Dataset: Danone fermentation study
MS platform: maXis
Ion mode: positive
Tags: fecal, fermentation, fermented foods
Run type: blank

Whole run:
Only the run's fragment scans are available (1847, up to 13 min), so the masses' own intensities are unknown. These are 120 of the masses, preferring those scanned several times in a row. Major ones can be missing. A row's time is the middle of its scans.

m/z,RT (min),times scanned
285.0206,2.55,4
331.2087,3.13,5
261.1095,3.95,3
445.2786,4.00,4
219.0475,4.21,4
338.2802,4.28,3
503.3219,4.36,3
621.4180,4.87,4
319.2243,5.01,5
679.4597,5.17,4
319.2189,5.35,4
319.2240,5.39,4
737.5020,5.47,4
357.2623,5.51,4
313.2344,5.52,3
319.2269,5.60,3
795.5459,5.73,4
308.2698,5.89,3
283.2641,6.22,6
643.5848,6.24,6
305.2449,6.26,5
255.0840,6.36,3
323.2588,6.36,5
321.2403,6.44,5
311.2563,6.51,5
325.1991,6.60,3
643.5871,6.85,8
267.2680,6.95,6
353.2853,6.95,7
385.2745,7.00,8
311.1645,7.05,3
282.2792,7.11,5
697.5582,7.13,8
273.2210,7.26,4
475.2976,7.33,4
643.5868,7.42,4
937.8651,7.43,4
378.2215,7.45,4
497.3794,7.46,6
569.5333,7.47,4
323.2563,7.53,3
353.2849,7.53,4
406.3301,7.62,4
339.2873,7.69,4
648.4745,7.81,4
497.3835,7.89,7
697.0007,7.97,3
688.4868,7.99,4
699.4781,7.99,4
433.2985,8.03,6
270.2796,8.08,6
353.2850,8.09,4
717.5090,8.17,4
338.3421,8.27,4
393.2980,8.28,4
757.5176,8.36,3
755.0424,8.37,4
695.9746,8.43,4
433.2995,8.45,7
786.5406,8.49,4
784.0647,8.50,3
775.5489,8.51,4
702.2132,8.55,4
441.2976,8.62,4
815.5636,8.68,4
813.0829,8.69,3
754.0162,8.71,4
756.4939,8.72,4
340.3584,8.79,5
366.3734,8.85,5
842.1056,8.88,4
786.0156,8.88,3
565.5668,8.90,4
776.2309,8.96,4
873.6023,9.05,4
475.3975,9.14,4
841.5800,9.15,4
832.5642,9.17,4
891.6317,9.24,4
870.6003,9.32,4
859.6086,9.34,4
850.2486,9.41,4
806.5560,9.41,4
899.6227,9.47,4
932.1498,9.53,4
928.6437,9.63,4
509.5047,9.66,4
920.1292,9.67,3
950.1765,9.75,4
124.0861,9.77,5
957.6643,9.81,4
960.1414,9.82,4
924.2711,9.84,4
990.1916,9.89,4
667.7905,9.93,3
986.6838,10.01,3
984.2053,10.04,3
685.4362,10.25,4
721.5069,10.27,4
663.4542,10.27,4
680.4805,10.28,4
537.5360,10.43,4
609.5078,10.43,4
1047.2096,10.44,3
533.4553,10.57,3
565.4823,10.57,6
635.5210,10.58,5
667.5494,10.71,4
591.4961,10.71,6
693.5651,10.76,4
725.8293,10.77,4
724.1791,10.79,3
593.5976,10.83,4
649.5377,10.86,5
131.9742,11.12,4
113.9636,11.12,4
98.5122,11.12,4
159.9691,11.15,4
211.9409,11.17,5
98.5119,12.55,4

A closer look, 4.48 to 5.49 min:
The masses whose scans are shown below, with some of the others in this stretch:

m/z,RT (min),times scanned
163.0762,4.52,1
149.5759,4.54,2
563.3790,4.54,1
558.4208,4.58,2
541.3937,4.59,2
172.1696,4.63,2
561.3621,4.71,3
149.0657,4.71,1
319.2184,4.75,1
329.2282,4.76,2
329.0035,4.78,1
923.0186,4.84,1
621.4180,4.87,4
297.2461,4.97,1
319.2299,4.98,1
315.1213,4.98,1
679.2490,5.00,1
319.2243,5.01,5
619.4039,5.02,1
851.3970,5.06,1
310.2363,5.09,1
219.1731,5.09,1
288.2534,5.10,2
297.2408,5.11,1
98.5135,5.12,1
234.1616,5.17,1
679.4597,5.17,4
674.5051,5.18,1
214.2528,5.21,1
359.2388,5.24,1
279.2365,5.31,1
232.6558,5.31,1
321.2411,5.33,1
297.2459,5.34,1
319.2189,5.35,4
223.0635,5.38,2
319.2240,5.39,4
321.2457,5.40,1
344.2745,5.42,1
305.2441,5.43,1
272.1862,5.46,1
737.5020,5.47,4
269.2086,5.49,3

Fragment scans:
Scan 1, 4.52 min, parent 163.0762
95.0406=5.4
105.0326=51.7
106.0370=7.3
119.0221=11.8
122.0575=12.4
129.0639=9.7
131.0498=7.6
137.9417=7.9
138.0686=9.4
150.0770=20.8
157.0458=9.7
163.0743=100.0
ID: Tentative composition C10H11O2+. A better scan would help confirm this.

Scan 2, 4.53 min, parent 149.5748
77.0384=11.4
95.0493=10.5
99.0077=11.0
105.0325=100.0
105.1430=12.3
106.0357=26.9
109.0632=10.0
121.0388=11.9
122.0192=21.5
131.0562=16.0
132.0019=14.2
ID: No formula scored well. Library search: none.

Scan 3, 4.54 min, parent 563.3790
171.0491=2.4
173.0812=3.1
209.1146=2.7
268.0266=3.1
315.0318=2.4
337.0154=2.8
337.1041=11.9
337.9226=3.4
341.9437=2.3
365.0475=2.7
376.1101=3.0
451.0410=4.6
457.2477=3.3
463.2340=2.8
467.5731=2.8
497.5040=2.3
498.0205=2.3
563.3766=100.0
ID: Tentative composition C27H56NaO10+. Another ion of the same compound would help confirm this.

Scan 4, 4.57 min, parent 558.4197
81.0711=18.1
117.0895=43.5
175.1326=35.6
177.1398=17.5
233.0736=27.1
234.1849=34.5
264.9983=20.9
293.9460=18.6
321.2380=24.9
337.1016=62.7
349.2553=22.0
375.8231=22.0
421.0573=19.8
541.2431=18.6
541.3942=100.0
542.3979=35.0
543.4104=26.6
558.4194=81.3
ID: Ion formula C27H60NO10+; adduct and structure open. A better scan would help confirm this. Some main peaks are unassigned, so the spectrum may be mixed.

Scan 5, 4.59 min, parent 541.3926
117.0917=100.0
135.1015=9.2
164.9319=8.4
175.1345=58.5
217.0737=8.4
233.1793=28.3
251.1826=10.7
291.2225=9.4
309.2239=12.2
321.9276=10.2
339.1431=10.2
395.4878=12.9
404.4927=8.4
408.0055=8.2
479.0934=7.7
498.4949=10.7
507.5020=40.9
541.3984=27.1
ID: [M+H]+ of C27H56O10, probably PPG (9), CC(O)COC(C)COC(C)COC(C)COC(C)COC(C)COC(C)COC(C)COC(C)CO.

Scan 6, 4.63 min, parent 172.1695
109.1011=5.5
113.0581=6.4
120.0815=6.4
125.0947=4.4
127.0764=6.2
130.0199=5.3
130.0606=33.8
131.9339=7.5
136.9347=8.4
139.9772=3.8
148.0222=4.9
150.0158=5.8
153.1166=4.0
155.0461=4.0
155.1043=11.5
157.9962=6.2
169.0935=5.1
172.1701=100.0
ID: Tentative composition C10H22NO+.

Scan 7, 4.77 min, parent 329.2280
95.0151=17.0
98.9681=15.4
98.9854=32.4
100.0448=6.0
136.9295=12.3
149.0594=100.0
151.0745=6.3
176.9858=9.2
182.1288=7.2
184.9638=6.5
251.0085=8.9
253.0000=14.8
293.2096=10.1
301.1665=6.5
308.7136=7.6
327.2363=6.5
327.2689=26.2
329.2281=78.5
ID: No formula scored well. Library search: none.

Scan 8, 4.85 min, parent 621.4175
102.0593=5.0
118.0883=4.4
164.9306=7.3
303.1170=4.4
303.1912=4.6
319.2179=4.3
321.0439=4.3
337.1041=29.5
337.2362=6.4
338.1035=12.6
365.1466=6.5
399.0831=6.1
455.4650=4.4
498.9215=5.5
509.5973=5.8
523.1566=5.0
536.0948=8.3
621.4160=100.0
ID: Ion formula C30H62NaO11+; adduct and structure open. Another ion of the same compound would help confirm this.

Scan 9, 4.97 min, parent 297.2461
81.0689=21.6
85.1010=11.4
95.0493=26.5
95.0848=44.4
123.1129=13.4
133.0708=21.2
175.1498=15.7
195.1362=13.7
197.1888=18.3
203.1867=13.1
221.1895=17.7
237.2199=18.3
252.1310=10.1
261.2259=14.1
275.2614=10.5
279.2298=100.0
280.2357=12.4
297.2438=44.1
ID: Neutral losses: 2 H2O to 261.2259. Small ions: 95.0848 C7H11+, 95.0493 C6H7O+, 85.1010 C6H13+, 81.0689 C6H9+. No formula scored well. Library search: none.

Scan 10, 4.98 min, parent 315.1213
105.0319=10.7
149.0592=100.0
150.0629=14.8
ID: [M+H]+ of C18H18O5, probably Diethylene glycol dibenzoate, O=C(OCCOCCOC(=O)c1ccccc1)c1ccccc1. A better scan would help confirm this.
Peak formulas, by exact mass: 149.0592 C9H9O2+ (*CCOC(=O)c1ccccc1)
Possible structures for C18H18O5 [M+H]+ (probability): Diethylene glycol dibenzoate, O=C(OCCOCCOC(=O)c1ccccc1)c1ccccc1 82% | something else 18%

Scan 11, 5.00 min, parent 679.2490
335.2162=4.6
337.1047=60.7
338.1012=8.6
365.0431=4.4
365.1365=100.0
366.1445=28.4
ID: Tentative composition C35H35N8O5S+. A better scan would help confirm this.
Possible structures for C35H34N8O5S [M+H]+ (probability): [C-]#[N+]C(=Cc1cc2c(s1)-c1ccc(N(C)CCOC(=O)NCc3ccc(COc4nc(N)nc5nc[nH]c45)cc3)cc1C2(C)C)C(=O)OC 11% | COC(=O)C(C#N)=Cc1cc2c(s1)-c1ccc(N(C)CCOC(=O)NCc3ccc(COc4nc(N)nc5nc[nH]c45)cc3)cc1C2(C)C 6% | something else 83%

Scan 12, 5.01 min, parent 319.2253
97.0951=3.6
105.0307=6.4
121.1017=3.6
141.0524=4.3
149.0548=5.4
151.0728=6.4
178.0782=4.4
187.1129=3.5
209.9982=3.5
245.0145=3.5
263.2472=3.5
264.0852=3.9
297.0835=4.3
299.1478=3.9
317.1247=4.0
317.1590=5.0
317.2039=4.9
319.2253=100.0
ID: Tentative composition C20H31O3+. A better scan would help confirm this.

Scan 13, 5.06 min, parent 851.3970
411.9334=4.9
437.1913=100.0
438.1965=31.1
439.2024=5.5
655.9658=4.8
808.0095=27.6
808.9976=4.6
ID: Tentative composition C48H60NaO12+.

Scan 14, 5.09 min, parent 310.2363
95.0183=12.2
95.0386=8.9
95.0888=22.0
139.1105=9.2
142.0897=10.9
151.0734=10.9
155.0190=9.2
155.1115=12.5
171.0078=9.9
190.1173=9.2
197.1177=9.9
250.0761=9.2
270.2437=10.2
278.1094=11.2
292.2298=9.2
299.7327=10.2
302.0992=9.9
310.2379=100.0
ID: No formula scored well. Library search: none.

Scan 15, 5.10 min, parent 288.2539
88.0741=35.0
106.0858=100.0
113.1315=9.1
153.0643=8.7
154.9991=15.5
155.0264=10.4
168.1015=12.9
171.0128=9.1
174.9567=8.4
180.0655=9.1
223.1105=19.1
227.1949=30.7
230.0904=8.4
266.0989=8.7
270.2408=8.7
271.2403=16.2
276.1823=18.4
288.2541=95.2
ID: [M+H]+ of C16H33NO3; a weak lead is Lauryl diethanolamide, CCCCCCCCCCCC(=O)N(CCO)CCO or something close to it.

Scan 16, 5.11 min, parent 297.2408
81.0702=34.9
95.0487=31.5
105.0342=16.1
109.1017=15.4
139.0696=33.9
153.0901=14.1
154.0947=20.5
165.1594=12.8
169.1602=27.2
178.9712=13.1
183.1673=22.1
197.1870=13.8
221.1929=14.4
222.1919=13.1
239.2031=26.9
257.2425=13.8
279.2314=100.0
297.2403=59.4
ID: Ion formula C18H33O3+; adduct and structure open. A better scan would help confirm this.

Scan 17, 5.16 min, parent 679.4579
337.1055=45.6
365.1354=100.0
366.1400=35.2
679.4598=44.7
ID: Tentative composition C33H68NaO12+. Another ion of the same compound would help confirm this.

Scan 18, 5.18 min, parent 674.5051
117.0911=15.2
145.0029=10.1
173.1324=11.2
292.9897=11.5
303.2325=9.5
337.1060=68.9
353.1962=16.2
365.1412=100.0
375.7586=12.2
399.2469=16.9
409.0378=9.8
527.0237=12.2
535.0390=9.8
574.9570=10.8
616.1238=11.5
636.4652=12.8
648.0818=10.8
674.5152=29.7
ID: Tentative composition C33H72NO12+. Another ion of the same compound would help confirm this.

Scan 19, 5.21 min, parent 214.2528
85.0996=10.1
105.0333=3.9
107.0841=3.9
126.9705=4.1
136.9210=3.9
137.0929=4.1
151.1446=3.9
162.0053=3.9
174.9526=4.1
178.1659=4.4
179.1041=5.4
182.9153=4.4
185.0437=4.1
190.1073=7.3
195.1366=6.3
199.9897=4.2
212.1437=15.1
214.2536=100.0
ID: Tentative composition C14H32N+.

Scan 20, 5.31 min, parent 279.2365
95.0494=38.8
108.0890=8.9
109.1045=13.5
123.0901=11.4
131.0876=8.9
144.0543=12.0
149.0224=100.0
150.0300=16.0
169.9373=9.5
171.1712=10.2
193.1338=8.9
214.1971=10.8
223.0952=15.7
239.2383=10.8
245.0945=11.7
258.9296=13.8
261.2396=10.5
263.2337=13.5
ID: No formula scored well. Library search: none.

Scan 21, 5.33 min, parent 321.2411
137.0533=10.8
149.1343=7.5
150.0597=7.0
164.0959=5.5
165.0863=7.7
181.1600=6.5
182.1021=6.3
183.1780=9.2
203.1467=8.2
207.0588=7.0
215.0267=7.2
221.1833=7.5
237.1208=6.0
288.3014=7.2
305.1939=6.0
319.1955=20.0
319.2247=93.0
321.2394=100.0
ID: Ion formula C18H34NaO3+; adduct and structure open. Another ion of the same compound would help confirm this.

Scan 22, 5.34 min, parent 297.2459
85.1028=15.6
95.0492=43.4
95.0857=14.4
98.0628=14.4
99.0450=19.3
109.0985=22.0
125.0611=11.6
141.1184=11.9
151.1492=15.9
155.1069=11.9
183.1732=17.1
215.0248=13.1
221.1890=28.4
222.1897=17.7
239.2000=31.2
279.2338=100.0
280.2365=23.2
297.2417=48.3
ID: Small ions: 95.0857 C7H11+, 95.0492 C6H7O+. No formula scored well. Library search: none.

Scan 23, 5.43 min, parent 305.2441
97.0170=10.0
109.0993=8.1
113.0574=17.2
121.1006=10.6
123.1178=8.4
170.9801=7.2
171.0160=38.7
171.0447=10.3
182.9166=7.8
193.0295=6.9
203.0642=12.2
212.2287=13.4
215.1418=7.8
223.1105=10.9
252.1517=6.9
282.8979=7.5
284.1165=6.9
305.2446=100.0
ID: Tentative composition C18H34NaO2+. Another ion of the same compound would help confirm this.

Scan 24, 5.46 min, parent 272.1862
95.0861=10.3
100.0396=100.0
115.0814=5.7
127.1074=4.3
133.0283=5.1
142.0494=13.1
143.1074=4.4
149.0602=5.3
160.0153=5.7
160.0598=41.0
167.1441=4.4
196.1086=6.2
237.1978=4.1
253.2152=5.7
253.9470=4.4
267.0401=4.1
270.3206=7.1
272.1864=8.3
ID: C14H26NO4+; most likely C14H25NO4 as [M+H]+. No structure assigned.
Peak formulas, by exact mass: 95.0861 C7H11+ (C7H15NO4 lost) | 100.0396 C4H6NO2+ (C10H20O2 lost) | 133.0283 C8H5O2+ | 142.0494 C6H8NO3+ (C8H18O lost) | 143.1074 C8H15O2+ (C6H11NO2 lost) | 149.0602 C9H9O2+ | 160.0598 C6H10NO4+ (C8H16 lost) | 272.1864 C14H26NO4+ precursor

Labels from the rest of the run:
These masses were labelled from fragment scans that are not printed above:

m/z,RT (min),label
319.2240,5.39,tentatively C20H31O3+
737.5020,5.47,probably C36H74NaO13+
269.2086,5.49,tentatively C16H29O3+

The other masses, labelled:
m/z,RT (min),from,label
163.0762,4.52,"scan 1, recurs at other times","tentatively C10H11O2+ (perhaps background, or a peak's tail)"
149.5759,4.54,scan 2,not assigned
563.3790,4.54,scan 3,tentatively C27H56NaO10+
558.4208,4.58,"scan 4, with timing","probably [M+NH4]+ of the molecule that gives 541.3937 (likely PPG (9)), usually a lab contaminant"
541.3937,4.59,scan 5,"likely PPG (9), C27H56O10 [M+H]+, usually a lab contaminant"
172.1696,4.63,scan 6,tentatively C10H22NO+
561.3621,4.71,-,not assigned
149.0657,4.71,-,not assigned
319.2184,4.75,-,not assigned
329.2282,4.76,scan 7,not assigned
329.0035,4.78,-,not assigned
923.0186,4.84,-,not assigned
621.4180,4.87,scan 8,probably C30H62NaO11+
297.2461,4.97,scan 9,not assigned
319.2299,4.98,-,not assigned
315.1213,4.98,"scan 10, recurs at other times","likely Diethylene glycol dibenzoate, C18H18O5 [M+H]+, usually a lab contaminant (perhaps background, or a peak's tail)"
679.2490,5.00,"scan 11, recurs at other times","tentatively C35H35N8O5S+ (perhaps background, or a peak's tail)"
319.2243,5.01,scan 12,tentatively C20H31O3+
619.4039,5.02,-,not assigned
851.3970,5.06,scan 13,tentatively C48H60NaO12+
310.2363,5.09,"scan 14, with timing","probably [M+Na]+ of the molecule that gives 288.2534 (tentatively Lauryl diethanolamide or an isomer), usually a lab contaminant"
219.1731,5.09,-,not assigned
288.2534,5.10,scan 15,"tentatively Lauryl diethanolamide or an isomer, C16H33NO3 [M+H]+, usually a lab contaminant"
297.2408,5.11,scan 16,probably C18H33O3+
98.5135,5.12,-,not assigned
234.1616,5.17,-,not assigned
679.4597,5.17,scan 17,tentatively C33H68NaO12+
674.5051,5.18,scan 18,tentatively C33H72NO12+
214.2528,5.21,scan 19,tentatively C14H32N+
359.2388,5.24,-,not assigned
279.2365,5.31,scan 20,not assigned
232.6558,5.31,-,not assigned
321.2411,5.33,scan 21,probably C18H34NaO3+
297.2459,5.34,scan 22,not assigned
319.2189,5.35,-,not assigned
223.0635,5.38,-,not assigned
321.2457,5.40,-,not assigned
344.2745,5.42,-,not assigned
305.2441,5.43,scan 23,tentatively C18H34NaO2+
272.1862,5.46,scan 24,probably C14H25NO4 [M+H]+

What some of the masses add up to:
- At 4.59 min, 2 masses probably come from one molecule, likely PPG (9) (C27H56O10), usually a lab contaminant: 541.3937 [M+H]+ and 558.4208 [M+NH4]+.
- At 5.10 min, 2 masses probably come from one molecule, tentatively Lauryl diethanolamide or an isomer (C16H33NO3), usually a lab contaminant: 288.2534 [M+H]+ and 310.2363 [M+Na]+.